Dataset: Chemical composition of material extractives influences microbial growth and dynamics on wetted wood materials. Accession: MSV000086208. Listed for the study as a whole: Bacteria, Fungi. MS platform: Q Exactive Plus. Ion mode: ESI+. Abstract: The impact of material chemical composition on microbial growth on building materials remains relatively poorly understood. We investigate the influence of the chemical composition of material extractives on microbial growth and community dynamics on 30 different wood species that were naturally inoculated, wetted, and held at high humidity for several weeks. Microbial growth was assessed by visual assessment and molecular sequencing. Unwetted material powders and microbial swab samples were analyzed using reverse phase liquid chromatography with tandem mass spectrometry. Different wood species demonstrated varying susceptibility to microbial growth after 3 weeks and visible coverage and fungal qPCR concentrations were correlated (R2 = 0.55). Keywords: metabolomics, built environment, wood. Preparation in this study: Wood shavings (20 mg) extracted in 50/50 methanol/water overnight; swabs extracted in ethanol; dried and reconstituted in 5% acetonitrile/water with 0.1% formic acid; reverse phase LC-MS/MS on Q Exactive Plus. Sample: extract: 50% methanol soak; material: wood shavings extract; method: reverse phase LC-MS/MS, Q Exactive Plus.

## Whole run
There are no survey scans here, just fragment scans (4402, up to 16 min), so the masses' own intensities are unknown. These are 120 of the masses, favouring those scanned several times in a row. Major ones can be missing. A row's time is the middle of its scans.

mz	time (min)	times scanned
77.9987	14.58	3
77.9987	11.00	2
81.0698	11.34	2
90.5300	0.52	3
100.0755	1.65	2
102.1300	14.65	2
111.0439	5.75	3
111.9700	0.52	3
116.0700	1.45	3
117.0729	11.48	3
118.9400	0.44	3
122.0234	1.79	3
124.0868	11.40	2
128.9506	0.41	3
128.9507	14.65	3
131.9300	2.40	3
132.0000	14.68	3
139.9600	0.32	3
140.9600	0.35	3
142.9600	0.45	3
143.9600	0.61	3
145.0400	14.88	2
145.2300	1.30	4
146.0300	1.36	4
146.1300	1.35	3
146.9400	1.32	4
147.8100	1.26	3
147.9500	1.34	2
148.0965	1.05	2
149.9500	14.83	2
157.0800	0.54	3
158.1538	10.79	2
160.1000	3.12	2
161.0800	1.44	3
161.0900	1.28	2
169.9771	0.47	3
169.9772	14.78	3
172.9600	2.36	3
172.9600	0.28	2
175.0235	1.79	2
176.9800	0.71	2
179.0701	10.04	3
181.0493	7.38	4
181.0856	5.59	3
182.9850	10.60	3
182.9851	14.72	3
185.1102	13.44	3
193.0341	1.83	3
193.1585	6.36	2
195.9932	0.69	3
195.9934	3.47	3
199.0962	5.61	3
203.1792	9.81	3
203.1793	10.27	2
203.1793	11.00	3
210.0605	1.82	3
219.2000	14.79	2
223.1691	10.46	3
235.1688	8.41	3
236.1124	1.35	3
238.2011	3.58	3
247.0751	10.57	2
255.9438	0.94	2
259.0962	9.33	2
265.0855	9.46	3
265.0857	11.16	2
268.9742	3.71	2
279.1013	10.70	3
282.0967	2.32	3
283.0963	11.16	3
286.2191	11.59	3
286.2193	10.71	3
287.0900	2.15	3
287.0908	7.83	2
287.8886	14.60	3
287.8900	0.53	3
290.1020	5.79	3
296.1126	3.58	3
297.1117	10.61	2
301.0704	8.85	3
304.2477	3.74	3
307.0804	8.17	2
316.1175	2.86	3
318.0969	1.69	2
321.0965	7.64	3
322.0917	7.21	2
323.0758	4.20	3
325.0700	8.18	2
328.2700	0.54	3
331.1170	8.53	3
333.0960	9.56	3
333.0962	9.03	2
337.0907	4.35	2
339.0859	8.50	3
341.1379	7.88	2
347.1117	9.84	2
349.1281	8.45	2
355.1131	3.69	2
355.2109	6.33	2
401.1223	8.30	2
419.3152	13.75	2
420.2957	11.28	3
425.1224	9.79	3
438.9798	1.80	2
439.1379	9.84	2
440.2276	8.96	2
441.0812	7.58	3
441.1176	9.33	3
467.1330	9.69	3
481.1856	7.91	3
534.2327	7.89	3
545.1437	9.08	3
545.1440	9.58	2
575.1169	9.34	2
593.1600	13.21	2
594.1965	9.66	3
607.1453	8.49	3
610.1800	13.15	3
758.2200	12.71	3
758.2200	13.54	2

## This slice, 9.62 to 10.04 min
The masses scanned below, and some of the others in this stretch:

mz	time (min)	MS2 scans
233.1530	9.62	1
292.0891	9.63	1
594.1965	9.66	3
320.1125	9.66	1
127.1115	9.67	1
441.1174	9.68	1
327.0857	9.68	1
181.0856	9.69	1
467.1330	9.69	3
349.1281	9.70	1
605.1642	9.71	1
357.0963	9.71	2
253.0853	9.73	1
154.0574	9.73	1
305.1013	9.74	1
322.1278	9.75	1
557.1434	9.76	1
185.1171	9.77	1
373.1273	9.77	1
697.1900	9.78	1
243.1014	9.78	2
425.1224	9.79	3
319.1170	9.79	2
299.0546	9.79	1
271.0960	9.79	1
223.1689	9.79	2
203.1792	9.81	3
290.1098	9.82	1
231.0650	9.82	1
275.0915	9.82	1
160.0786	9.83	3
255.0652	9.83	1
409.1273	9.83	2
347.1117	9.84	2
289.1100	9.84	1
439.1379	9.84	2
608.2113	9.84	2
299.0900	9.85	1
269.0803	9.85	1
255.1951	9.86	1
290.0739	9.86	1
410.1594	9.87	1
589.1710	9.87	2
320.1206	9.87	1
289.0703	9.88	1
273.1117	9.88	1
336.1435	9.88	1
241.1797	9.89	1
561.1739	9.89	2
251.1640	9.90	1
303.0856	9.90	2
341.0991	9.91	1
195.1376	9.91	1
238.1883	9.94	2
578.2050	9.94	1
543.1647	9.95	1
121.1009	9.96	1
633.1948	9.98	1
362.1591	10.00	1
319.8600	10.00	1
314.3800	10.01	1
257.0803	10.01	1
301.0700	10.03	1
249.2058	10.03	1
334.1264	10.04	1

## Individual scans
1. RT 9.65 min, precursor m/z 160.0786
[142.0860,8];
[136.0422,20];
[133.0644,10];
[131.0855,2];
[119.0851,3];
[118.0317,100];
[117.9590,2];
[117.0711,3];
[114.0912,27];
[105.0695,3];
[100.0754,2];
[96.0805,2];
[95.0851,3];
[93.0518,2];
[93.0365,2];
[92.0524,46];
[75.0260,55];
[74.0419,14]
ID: Ion formula probably C7H14NOS+. (p = 0.57).
Annotated peaks:
- m/z 118.0317 C4H8NOS+
- m/z 114.0912 C6H12NO+
- m/z 92.0524 C3H10NS+
- m/z 75.0260 C3H7S+

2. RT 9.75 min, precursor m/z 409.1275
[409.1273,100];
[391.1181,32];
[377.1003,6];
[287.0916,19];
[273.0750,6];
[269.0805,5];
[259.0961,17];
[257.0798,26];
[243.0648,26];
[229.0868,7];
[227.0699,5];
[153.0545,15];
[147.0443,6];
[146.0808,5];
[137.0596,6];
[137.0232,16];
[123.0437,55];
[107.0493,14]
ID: Ion formula probably C23H21O7+. (p = 0.86).
Annotated peaks:
- m/z 409.1273 C23H21O7+ (precursor)
- m/z 391.1181 C23H19O6+
- m/z 377.1003 C22H17O6+
- m/z 287.0916 C16H15O5+
- m/z 273.0750 C15H13O5+
- m/z 269.0805 C16H13O4+
- m/z 259.0961 C15H15O4+
- m/z 257.0798 C15H13O4+
- m/z 243.0648 C14H11O4+
- m/z 227.0699 C14H11O3+
- m/z 153.0545 C8H9O3+
- m/z 147.0443 C9H7O2+
- m/z 137.0596 C8H9O2+
- m/z 137.0232 C7H5O3+
- m/z 123.0437 C7H7O2+
- m/z 107.0493 C7H7O+

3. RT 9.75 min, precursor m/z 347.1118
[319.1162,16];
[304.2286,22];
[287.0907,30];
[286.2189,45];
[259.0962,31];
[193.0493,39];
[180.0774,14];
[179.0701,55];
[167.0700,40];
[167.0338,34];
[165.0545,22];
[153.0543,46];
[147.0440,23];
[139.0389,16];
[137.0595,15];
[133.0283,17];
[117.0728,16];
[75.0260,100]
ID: Likely formula C18H18O7 ([M+H]+, ion C18H19O7+). (p = 0.93).
Annotated peaks:
- m/z 319.1162 C17H19O6+
- m/z 287.0907 C16H15O5+
- m/z 259.0962 C15H15O4+
- m/z 193.0493 C10H9O4+
- m/z 180.0774 C10H12O3+•
- m/z 179.0701 C10H11O3+
- m/z 167.0700 C9H11O3+
- m/z 167.0338 C8H7O4+
- m/z 165.0545 C9H9O3+
- m/z 153.0543 C8H9O3+
- m/z 147.0440 C9H7O2+
- m/z 139.0389 C7H7O3+
- m/z 137.0595 C8H9O2+
- m/z 133.0283 C8H5O2+

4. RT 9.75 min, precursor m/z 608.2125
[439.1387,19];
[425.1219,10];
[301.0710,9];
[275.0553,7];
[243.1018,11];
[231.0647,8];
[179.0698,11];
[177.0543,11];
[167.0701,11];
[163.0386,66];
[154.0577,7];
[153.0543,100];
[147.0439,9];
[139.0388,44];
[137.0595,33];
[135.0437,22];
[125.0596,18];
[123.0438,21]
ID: Likely formula C32H30O11 ([M+NH4]+, ion C32H34NO11+). (p = 0.99).
Annotated peaks:
- m/z 439.1387 C24H23O8+
- m/z 425.1219 C23H21O8+
- m/z 301.0710 C16H13O6+
- m/z 275.0553 C14H11O6+
- m/z 243.1018 C15H15O3+
- m/z 231.0647 C13H11O4+
- m/z 179.0698 C10H11O3+
- m/z 177.0543 C10H9O3+
- m/z 167.0701 C9H11O3+
- m/z 163.0386 C9H7O3+
- m/z 153.0543 C8H9O3+
- m/z 147.0439 C9H7O2+
- m/z 139.0388 C7H7O3+
- m/z 137.0595 C8H9O2+
- m/z 135.0437 C8H7O2+
- m/z 125.0596 C7H9O2+
- m/z 123.0438 C7H7O2+

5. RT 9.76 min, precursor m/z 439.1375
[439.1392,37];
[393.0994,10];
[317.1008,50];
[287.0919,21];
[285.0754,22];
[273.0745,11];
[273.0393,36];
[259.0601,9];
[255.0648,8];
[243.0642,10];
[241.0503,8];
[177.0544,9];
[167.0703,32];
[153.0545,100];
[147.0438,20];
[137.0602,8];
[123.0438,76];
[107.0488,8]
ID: By mass alone: 167.0703 C9H11O3+, 153.0545 C8H9O3+, 137.0602 C8H9O2+, 123.0438 C7H7O2+, 107.0488 C7H7O+. Ranked ion formulas (unconfirmed): C19H24ClN4O6+ 0.08.

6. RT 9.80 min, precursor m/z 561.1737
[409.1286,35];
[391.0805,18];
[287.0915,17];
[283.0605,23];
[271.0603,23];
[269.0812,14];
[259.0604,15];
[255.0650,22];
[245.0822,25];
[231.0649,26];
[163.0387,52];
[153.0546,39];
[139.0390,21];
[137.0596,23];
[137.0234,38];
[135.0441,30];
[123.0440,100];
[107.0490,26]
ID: Likely formula C31H28O10 ([M+H]+, ion C31H29O10+). This scan alone may not settle the call. (p = 0.81).
Annotated peaks:
- m/z 409.1286 C23H21O7+
- m/z 391.0805 C22H15O7+
- m/z 287.0915 C16H15O5+
- m/z 283.0605 C16H11O5+
- m/z 271.0603 C15H11O5+
- m/z 269.0812 C16H13O4+
- m/z 259.0604 C14H11O5+
- m/z 255.0650 C15H11O4+
- m/z 231.0649 C13H11O4+
- m/z 163.0387 C9H7O3+
- m/z 153.0546 C8H9O3+
- m/z 139.0390 C7H7O3+
- m/z 137.0596 C8H9O2+
- m/z 137.0234 C7H5O3+
- m/z 135.0441 C8H7O2+
- m/z 123.0440 C7H7O2+
- m/z 107.0490 C7H7O+

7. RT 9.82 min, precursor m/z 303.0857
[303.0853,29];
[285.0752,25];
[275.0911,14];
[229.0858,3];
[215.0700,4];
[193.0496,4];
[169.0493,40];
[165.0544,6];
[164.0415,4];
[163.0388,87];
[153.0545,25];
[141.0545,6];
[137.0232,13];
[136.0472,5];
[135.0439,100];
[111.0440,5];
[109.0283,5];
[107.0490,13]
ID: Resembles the [M+H]+ spectrum of Dihydrodaidzein (O=C1c2ccc(O)cc2OCC1c1ccc(O)cc1, m/z 257.0808); the precursor differs by +CH2O2. Ion C16H15O6+, neutral C16H14O6. The scaffold is a hypothesis.
Annotated peaks:
- m/z 303.0853 C16H15O6+ (precursor)
- m/z 285.0752 C16H13O5+
- m/z 275.0911 C15H15O5+
- m/z 229.0858 C14H13O3+
- m/z 193.0496 C10H9O4+
- m/z 169.0493 C8H9O4+
- m/z 165.0544 C9H9O3+
- m/z 163.0388 C9H7O3+
- m/z 153.0545 C8H9O3+
- m/z 141.0545 C7H9O3+
- m/z 137.0232 C7H5O3+
- m/z 135.0439 C8H7O2+
- m/z 107.0490 C7H7O+

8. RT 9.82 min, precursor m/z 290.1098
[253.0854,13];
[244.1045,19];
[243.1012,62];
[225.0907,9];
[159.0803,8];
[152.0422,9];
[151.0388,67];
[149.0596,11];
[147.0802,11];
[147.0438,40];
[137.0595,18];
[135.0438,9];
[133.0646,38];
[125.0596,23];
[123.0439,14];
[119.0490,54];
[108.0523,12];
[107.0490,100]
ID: By mass alone: 125.0596 C7H9O2+, 123.0439 C7H7O2+, 107.0490 C7H7O+.

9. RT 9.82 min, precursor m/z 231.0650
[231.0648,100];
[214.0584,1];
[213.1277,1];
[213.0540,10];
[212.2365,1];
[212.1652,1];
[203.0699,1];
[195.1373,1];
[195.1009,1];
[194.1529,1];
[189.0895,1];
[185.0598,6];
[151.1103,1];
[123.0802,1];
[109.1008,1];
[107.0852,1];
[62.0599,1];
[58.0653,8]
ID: Likely formula C13H10O4 ([M+H]+, ion C13H11O4+). (p = 0.72).
Ranked candidates for C13H10O4 [M+H]+:
- Coniochaeton A, Cc1cc(O)c2c(=O)c3c(oc2c1)CCC3=O: 0.05
- CC1COC2=C1C(=O)C(=O)c1c(O)cccc12: 0.05
- other: 0.90
Annotated peaks:
- m/z 231.0648 C13H11O4+ (precursor)
- m/z 213.0540 C13H9O3+
- m/z 203.0699 C12H11O3+
- m/z 185.0598 C12H9O2+

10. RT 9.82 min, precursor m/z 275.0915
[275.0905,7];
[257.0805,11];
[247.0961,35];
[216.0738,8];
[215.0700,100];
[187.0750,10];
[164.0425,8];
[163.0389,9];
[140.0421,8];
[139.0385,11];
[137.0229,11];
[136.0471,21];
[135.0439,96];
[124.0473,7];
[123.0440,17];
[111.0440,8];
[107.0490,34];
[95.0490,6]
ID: Likely formula C15H14O5 ([M+H]+, ion C15H15O5+). (p = 0.99).
Annotated peaks:
- m/z 275.0905 C15H15O5+ (precursor)
- m/z 257.0805 C15H13O4+
- m/z 247.0961 C14H15O4+
- m/z 215.0700 C13H11O3+
- m/z 187.0750 C12H11O2+
- m/z 163.0389 C9H7O3+
- m/z 139.0385 C7H7O3+
- m/z 137.0229 C7H5O3+
- m/z 135.0439 C8H7O2+
- m/z 123.0440 C7H7O2+
- m/z 111.0440 C6H7O2+
- m/z 107.0490 C7H7O+
- m/z 95.0490 C6H7O+

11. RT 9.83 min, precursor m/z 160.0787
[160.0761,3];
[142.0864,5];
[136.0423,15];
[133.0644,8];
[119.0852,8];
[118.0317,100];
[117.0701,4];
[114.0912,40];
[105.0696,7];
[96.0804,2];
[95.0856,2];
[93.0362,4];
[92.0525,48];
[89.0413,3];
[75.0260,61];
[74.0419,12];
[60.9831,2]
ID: Ion formula probably C7H14NOS+. (p = 0.57).
Annotated peaks:
- m/z 118.0317 C4H8NOS+
- m/z 114.0912 C6H12NO+
- m/z 93.0362 C3H9OS+
- m/z 92.0525 C3H10NS+
- m/z 75.0260 C3H7S+

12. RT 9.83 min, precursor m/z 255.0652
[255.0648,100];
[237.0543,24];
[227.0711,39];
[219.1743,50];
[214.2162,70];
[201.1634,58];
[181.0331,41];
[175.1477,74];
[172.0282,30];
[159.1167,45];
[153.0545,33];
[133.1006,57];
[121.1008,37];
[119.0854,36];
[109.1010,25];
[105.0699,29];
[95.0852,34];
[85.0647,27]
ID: Composition C15H11O4+; not identified further. This scan alone may not settle the call. Some main peaks are unassigned, so the spectrum may be mixed.

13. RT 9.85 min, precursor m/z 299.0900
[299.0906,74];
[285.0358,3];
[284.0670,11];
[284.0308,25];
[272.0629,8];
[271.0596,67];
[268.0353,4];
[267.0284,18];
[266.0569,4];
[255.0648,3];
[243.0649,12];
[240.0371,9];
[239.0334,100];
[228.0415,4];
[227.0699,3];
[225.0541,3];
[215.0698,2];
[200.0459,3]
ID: Mass differences fit C2H4 to 271.0596. Ranked ion formulas (unconfirmed): C17H15O5+ 0.35.

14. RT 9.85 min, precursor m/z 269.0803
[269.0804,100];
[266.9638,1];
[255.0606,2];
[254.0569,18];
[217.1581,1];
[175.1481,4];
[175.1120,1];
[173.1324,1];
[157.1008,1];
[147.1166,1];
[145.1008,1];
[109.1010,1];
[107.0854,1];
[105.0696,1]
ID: Likely formula C16H12O4 ([M+H]+, ion C16H13O4+). (p = 0.72).
Annotated peaks:
- m/z 269.0804 C16H13O4+ (precursor)
- m/z 254.0569 C15H10O4+•
- m/z 105.0696 C8H9+

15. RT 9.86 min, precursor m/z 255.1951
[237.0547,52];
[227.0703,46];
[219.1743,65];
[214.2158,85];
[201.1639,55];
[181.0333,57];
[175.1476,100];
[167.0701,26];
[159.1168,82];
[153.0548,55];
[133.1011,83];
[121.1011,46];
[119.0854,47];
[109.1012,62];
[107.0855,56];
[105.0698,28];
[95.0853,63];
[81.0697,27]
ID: Likely formula C15H26O3 ([M+H]+, ion C15H27O3+). (p = 0.83).
Annotated peaks:
- m/z 219.1743 C15H23O+
- m/z 201.1639 C15H21+
- m/z 175.1476 C13H19+
- m/z 159.1168 C12H15+
- m/z 133.1011 C10H13+
- m/z 121.1011 C9H13+
- m/z 119.0854 C9H11+
- m/z 109.1012 C8H13+
- m/z 107.0855 C8H11+
- m/z 105.0698 C8H9+
- m/z 95.0853 C7H11+
- m/z 81.0697 C6H9+

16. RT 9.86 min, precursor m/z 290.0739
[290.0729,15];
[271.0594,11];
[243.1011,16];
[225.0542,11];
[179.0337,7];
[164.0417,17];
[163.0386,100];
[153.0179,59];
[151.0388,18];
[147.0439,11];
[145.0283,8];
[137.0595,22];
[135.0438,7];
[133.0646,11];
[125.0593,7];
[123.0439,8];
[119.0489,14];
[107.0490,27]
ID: By mass alone: 125.0593 C7H9O2+, 123.0439 C7H7O2+, 107.0490 C7H7O+.

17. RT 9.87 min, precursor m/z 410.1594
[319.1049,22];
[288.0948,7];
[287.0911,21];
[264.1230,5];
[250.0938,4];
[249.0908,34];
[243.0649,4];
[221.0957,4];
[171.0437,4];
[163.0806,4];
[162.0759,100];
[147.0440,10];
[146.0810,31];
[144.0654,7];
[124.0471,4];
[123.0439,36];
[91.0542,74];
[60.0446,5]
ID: Ranked ion formulas (unconfirmed): C23H24NO6+ 0.88. The first would be C23H23NO6 as [M+H]+. If C23H24NO6+: fragment formulas: 287.0911 C16H15O5+, 264.1230 C14H18NO4+, 249.0908 C17H13O2+, 221.0957 C16H13O+, 171.0437 C11H7O2+, 162.0759 C6H12NO4+, 147.0440 C9H7O2+, 146.0810 C6H12NO3+, 144.0654 C6H10NO3+, 123.0439 C7H7O2+, 91.0542 C7H7+, 60.0446 C2H6NO+.

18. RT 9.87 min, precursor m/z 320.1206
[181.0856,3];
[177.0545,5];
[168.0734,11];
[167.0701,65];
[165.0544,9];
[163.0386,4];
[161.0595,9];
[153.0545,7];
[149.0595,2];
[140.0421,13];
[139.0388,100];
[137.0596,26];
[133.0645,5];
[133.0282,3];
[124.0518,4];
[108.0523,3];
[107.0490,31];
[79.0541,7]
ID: Likely formula C17H18O6 ([M+H]+, ion C17H19O6+). What was isolated is the M+1 isotope of that ion. (p = 0.91)

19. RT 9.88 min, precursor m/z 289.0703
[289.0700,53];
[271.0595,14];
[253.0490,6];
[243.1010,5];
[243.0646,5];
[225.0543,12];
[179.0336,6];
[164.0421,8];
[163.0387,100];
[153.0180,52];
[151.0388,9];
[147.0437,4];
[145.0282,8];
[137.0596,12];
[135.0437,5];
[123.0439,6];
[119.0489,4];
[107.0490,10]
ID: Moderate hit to Eriodictyol, c12c(O)cc(O)cc1OC(c1ccc(O)c(O)c1)CC2=O; C15H12O6 as [M+H]+. The formula is firmer than the structure. The spectrum does not separate it from 3-(3,4-Dihydroxyphenyl)-1-(2,4,6-trihydroxyphenyl)prop-2-en-1-one (O=C(C=Cc1ccc(O)c(O)c1)c1c(O)cc(O)cc1O).
Annotated peaks:
- m/z 289.0700 C15H13O6+ (precursor)
- m/z 271.0595 C15H11O5+
- m/z 253.0490 C15H9O4+
- m/z 179.0336 C9H7O4+
- m/z 163.0387 C9H7O3+
- m/z 153.0180 C7H5O4+
- m/z 151.0388 C8H7O3+
- m/z 145.0282 C9H5O2+
- m/z 137.0596 C8H9O2+
- m/z 135.0437 C8H7O2+
- m/z 123.0439 C7H7O2+
- m/z 107.0490 C7H7O+

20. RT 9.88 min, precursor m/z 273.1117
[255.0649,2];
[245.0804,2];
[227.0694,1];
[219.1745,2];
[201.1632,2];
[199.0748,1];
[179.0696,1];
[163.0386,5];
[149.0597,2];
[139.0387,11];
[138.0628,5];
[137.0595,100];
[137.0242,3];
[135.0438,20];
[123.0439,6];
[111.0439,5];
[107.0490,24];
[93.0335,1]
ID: Composition C16H17O4+; not identified further. (p = 1.00).
Annotated peaks:
- m/z 163.0386 C9H7O3+
- m/z 139.0387 C7H7O3+
- m/z 137.0595 C8H9O2+
- m/z 135.0438 C8H7O2+
- m/z 123.0439 C7H7O2+
- m/z 111.0439 C6H7O2+
- m/z 107.0490 C7H7O+

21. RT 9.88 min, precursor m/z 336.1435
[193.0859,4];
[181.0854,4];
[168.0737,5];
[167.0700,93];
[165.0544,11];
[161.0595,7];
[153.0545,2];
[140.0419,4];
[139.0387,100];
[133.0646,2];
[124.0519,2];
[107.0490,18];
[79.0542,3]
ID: Composition C17H22NO6+; not identified further. (p = 1.00). Class: Isoflavonoids.
Annotated peaks:
- m/z 181.0854 C10H13O3+
- m/z 167.0700 C9H11O3+
- m/z 165.0544 C9H9O3+
- m/z 161.0595 C10H9O2+
- m/z 139.0387 C7H7O3+
- m/z 107.0490 C7H7O+

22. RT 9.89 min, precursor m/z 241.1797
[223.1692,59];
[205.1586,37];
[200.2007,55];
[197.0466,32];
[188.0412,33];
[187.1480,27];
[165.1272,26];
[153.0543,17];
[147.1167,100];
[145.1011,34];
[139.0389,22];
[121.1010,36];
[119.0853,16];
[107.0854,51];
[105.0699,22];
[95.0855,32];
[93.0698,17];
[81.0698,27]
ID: Likely formula C14H24O3 ([M+H]+, ion C14H25O3+). (p = 0.94).
Annotated peaks:
- m/z 223.1692 C14H23O2+
- m/z 205.1586 C14H21O+
- m/z 187.1480 C14H19+
- m/z 165.1272 C11H17O+
- m/z 147.1167 C11H15+
- m/z 145.1011 C11H13+
- m/z 121.1010 C9H13+
- m/z 119.0853 C9H11+
- m/z 107.0854 C8H11+
- m/z 105.0699 C8H9+
- m/z 95.0855 C7H11+
- m/z 93.0698 C7H9+
- m/z 81.0698 C6H9+

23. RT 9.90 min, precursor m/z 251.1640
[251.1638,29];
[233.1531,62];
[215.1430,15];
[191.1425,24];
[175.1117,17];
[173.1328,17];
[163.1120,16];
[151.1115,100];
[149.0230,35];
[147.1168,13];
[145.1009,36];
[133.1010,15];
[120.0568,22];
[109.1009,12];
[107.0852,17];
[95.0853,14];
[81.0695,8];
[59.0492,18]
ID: Composition C15H23O3+; not identified further. (p = 1.00).
Annotated peaks:
- m/z 251.1638 C15H23O3+ (precursor)
- m/z 233.1531 C15H21O2+
- m/z 215.1430 C15H19O+
- m/z 191.1425 C13H19O+
- m/z 175.1117 C12H15O+
- m/z 173.1328 C13H17+
- m/z 163.1120 C11H15O+
- m/z 151.1115 C10H15O+
- m/z 147.1168 C11H15+
- m/z 145.1009 C11H13+
- m/z 133.1010 C10H13+
- m/z 120.0568 C8H8O+•
- m/z 109.1009 C8H13+
- m/z 107.0852 C8H11+
- m/z 95.0853 C7H11+
- m/z 81.0695 C6H9+
- m/z 59.0492 C3H7O+

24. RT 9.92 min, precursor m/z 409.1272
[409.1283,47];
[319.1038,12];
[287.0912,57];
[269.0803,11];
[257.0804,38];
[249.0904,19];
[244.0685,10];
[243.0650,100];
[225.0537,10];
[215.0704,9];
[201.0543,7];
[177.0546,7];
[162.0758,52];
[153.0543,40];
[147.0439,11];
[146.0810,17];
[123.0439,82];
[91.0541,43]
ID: Ion formula probably C23H21O7+. (p = 0.63).
Annotated peaks:
- m/z 409.1283 C23H21O7+ (precursor)
- m/z 287.0912 C16H15O5+
- m/z 269.0803 C16H13O4+
- m/z 257.0804 C15H13O4+
- m/z 249.0904 C17H13O2+
- m/z 243.0650 C14H11O4+
- m/z 225.0537 C14H9O3+
- m/z 215.0704 C13H11O3+
- m/z 201.0543 C12H9O3+
- m/z 177.0546 C10H9O3+
- m/z 153.0543 C8H9O3+
- m/z 147.0439 C9H7O2+
- m/z 123.0439 C7H7O2+
- m/z 91.0541 C7H7+

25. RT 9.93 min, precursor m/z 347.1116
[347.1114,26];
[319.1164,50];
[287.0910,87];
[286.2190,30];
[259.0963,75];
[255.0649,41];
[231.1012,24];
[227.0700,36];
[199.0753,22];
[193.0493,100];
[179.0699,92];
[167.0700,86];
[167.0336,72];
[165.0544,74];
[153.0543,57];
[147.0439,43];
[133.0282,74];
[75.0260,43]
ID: Likely formula C18H18O7 ([M+H]+, ion C18H19O7+). (p = 0.99).
Annotated peaks:
- m/z 347.1114 C18H19O7+ (precursor)
- m/z 319.1164 C17H19O6+
- m/z 287.0910 C16H15O5+
- m/z 259.0963 C15H15O4+
- m/z 255.0649 C15H11O4+
- m/z 231.1012 C14H15O3+
- m/z 227.0700 C14H11O3+
- m/z 199.0753 C13H11O2+
- m/z 193.0493 C10H9O4+
- m/z 179.0699 C10H11O3+
- m/z 167.0700 C9H11O3+
- m/z 167.0336 C8H7O4+
- m/z 165.0544 C9H9O3+
- m/z 153.0543 C8H9O3+
- m/z 147.0439 C9H7O2+
- m/z 133.0282 C8H5O2+

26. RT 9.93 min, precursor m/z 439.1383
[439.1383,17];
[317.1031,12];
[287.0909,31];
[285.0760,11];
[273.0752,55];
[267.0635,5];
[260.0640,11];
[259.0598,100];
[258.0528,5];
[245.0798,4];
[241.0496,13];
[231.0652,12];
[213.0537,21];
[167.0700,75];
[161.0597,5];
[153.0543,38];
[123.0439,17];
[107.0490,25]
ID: Ion formula probably C24H23O8+. (p = 0.63).
Annotated peaks:
- m/z 439.1383 C24H23O8+ (precursor)
- m/z 287.0909 C16H15O5+
- m/z 285.0760 C16H13O5+
- m/z 273.0752 C15H13O5+
- m/z 259.0598 C14H11O5+
- m/z 241.0496 C14H9O4+
- m/z 231.0652 C13H11O4+
- m/z 213.0537 C13H9O3+
- m/z 167.0700 C9H11O3+
- m/z 161.0597 C10H9O2+
- m/z 153.0543 C8H9O3+
- m/z 123.0439 C7H7O2+
- m/z 107.0490 C7H7O+

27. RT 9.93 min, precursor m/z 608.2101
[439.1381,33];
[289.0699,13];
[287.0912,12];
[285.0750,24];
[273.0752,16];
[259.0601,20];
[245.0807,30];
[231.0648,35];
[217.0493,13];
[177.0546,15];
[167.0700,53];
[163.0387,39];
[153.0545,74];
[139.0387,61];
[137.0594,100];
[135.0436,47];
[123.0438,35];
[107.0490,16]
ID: Likely formula C32H30O11 ([M+NH4]+, ion C32H34NO11+). (p = 0.99).
Annotated peaks:
- m/z 439.1381 C24H23O8+
- m/z 289.0699 C15H13O6+
- m/z 287.0912 C16H15O5+
- m/z 285.0750 C16H13O5+
- m/z 273.0752 C15H13O5+
- m/z 259.0601 C14H11O5+
- m/z 245.0807 C14H13O4+
- m/z 231.0648 C13H11O4+
- m/z 217.0493 C12H9O4+
- m/z 177.0546 C10H9O3+
- m/z 167.0700 C9H11O3+
- m/z 163.0387 C9H7O3+
- m/z 153.0545 C8H9O3+
- m/z 139.0387 C7H7O3+
- m/z 137.0594 C8H9O2+
- m/z 135.0436 C8H7O2+
- m/z 123.0438 C7H7O2+
- m/z 107.0490 C7H7O+

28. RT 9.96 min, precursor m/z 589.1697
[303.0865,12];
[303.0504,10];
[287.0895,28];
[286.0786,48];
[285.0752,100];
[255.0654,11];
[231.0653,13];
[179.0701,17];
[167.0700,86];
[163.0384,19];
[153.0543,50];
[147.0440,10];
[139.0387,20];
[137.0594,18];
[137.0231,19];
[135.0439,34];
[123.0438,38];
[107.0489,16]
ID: By mass alone: 153.0543 C8H9O3+, 139.0387 C7H7O3+, 123.0438 C7H7O2+, 107.0489 C7H7O+.

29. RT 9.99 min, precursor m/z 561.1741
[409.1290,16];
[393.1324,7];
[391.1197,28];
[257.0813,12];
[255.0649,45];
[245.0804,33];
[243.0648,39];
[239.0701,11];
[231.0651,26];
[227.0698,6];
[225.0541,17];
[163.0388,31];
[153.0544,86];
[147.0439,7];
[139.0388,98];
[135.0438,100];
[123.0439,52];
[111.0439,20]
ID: Likely formula C31H28O10 ([M+H]+, ion C31H29O10+). (p = 0.89).
Annotated peaks:
- m/z 409.1290 C23H21O7+
- m/z 393.1324 C23H21O6+
- m/z 257.0813 C15H13O4+
- m/z 255.0649 C15H11O4+
- m/z 245.0804 C14H13O4+
- m/z 243.0648 C14H11O4+
- m/z 239.0701 C15H11O3+
- m/z 231.0651 C13H11O4+
- m/z 227.0698 C14H11O3+
- m/z 225.0541 C14H9O3+
- m/z 163.0388 C9H7O3+
- m/z 153.0544 C8H9O3+
- m/z 147.0439 C9H7O2+
- m/z 139.0388 C7H7O3+
- m/z 135.0438 C8H7O2+
- m/z 123.0439 C7H7O2+
- m/z 111.0439 C6H7O2+

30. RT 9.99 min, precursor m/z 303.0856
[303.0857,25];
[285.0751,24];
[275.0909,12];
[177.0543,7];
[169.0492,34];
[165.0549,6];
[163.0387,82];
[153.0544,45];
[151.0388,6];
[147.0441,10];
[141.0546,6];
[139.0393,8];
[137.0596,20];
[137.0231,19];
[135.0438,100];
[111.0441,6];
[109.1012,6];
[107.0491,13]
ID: Composition C16H15O6+; not identified further. (p = 1.00).
Annotated peaks:
- m/z 303.0857 C16H15O6+ (precursor)
- m/z 285.0751 C16H13O5+
- m/z 275.0909 C15H15O5+
- m/z 177.0543 C10H9O3+
- m/z 169.0492 C8H9O4+
- m/z 165.0549 C9H9O3+
- m/z 163.0387 C9H7O3+
- m/z 153.0544 C8H9O3+
- m/z 151.0388 C8H7O3+
- m/z 147.0441 C9H7O2+
- m/z 141.0546 C7H9O3+
- m/z 139.0393 C7H7O3+
- m/z 137.0596 C8H9O2+
- m/z 137.0231 C7H5O3+
- m/z 135.0438 C8H7O2+
- m/z 111.0441 C6H7O2+
- m/z 107.0491 C7H7O+

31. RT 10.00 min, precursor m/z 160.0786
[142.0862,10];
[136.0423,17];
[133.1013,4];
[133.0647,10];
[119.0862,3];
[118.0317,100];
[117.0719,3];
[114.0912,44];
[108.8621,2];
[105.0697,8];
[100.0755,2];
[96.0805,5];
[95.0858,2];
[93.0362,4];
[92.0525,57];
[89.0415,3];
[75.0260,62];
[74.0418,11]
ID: Ion formula probably C7H14NOS+. (p = 0.57).
Annotated peaks:
- m/z 118.0317 C4H8NOS+
- m/z 114.0912 C6H12NO+
- m/z 96.0805 C6H10N+
- m/z 93.0362 C3H9OS+
- m/z 92.0525 C3H10NS+
- m/z 75.0260 C3H7S+

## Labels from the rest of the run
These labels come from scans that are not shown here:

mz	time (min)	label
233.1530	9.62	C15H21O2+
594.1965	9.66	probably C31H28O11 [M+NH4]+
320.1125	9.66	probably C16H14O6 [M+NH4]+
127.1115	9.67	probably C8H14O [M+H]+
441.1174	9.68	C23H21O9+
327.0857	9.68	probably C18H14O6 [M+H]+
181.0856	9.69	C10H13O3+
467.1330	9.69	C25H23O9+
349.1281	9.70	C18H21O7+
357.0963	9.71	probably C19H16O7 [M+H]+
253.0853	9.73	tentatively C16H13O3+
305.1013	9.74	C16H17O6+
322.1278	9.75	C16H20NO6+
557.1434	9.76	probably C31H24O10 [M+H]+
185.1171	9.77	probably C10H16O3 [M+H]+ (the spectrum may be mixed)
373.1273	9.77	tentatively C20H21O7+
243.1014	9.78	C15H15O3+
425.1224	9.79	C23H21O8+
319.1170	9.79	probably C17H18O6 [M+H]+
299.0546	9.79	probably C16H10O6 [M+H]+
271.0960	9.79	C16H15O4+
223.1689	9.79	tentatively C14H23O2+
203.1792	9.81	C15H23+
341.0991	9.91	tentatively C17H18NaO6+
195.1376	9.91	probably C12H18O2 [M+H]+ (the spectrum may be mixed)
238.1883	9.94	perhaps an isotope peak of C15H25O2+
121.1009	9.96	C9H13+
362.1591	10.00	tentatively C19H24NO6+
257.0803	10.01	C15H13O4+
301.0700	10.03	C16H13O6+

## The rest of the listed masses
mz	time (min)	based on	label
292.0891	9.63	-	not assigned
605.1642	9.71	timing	probably [2M+H]+ of the molecule that gives 320.1125 (C16H14O6)
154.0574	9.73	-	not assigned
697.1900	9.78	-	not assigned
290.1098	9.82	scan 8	not assigned
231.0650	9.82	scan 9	probably C13H10O4 [M+H]+
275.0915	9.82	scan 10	probably C15H14O5 [M+H]+
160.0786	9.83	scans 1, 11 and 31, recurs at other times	tentatively C7H14NOS+ (perhaps background, or a peak's tail)
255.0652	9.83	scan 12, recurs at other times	probably C15H11O4+ (the spectrum may be mixed) (perhaps background, or a peak's tail)
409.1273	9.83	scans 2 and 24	tentatively C23H21O7+
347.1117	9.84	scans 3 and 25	probably C18H18O7 [M+H]+
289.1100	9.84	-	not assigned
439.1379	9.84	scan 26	tentatively C24H23O8+
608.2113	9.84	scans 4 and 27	probably C32H30O11 [M+NH4]+
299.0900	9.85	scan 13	not assigned
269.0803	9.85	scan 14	probably C16H12O4 [M+H]+
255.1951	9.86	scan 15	probably C15H26O3 [M+H]+
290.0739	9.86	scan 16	not assigned
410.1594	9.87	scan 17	not assigned
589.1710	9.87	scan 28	not assigned
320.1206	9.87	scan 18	perhaps an isotope peak of C17H19O6+
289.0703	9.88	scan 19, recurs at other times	tentatively Eriodictyol or an isomer, C15H12O6 [M+H]+ (perhaps background, or a peak's tail)
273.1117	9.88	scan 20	C16H17O4+
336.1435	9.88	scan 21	C17H22NO6+
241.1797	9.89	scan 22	probably C14H24O3 [M+H]+
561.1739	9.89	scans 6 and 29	probably C31H28O10 [M+H]+
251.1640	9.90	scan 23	C15H23O3+
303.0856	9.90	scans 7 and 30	probably C16H14O6 [M+H]+
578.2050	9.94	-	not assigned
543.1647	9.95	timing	probably [M+H-H2O]+ of the molecule that gives 561.1739 (C31H28O10)
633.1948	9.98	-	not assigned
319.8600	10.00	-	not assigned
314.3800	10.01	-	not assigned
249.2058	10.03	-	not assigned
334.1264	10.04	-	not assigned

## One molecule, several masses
- At 9.66 min, 2 masses probably come from one molecule, C16H14O6: 320.1125 [M+NH4]+ and 605.1642 [2M+H]+.
- At 9.89 min, 2 masses probably come from one molecule, C31H28O10: 561.1739 [M+H]+ and 543.1647 [M+H-H2O]+.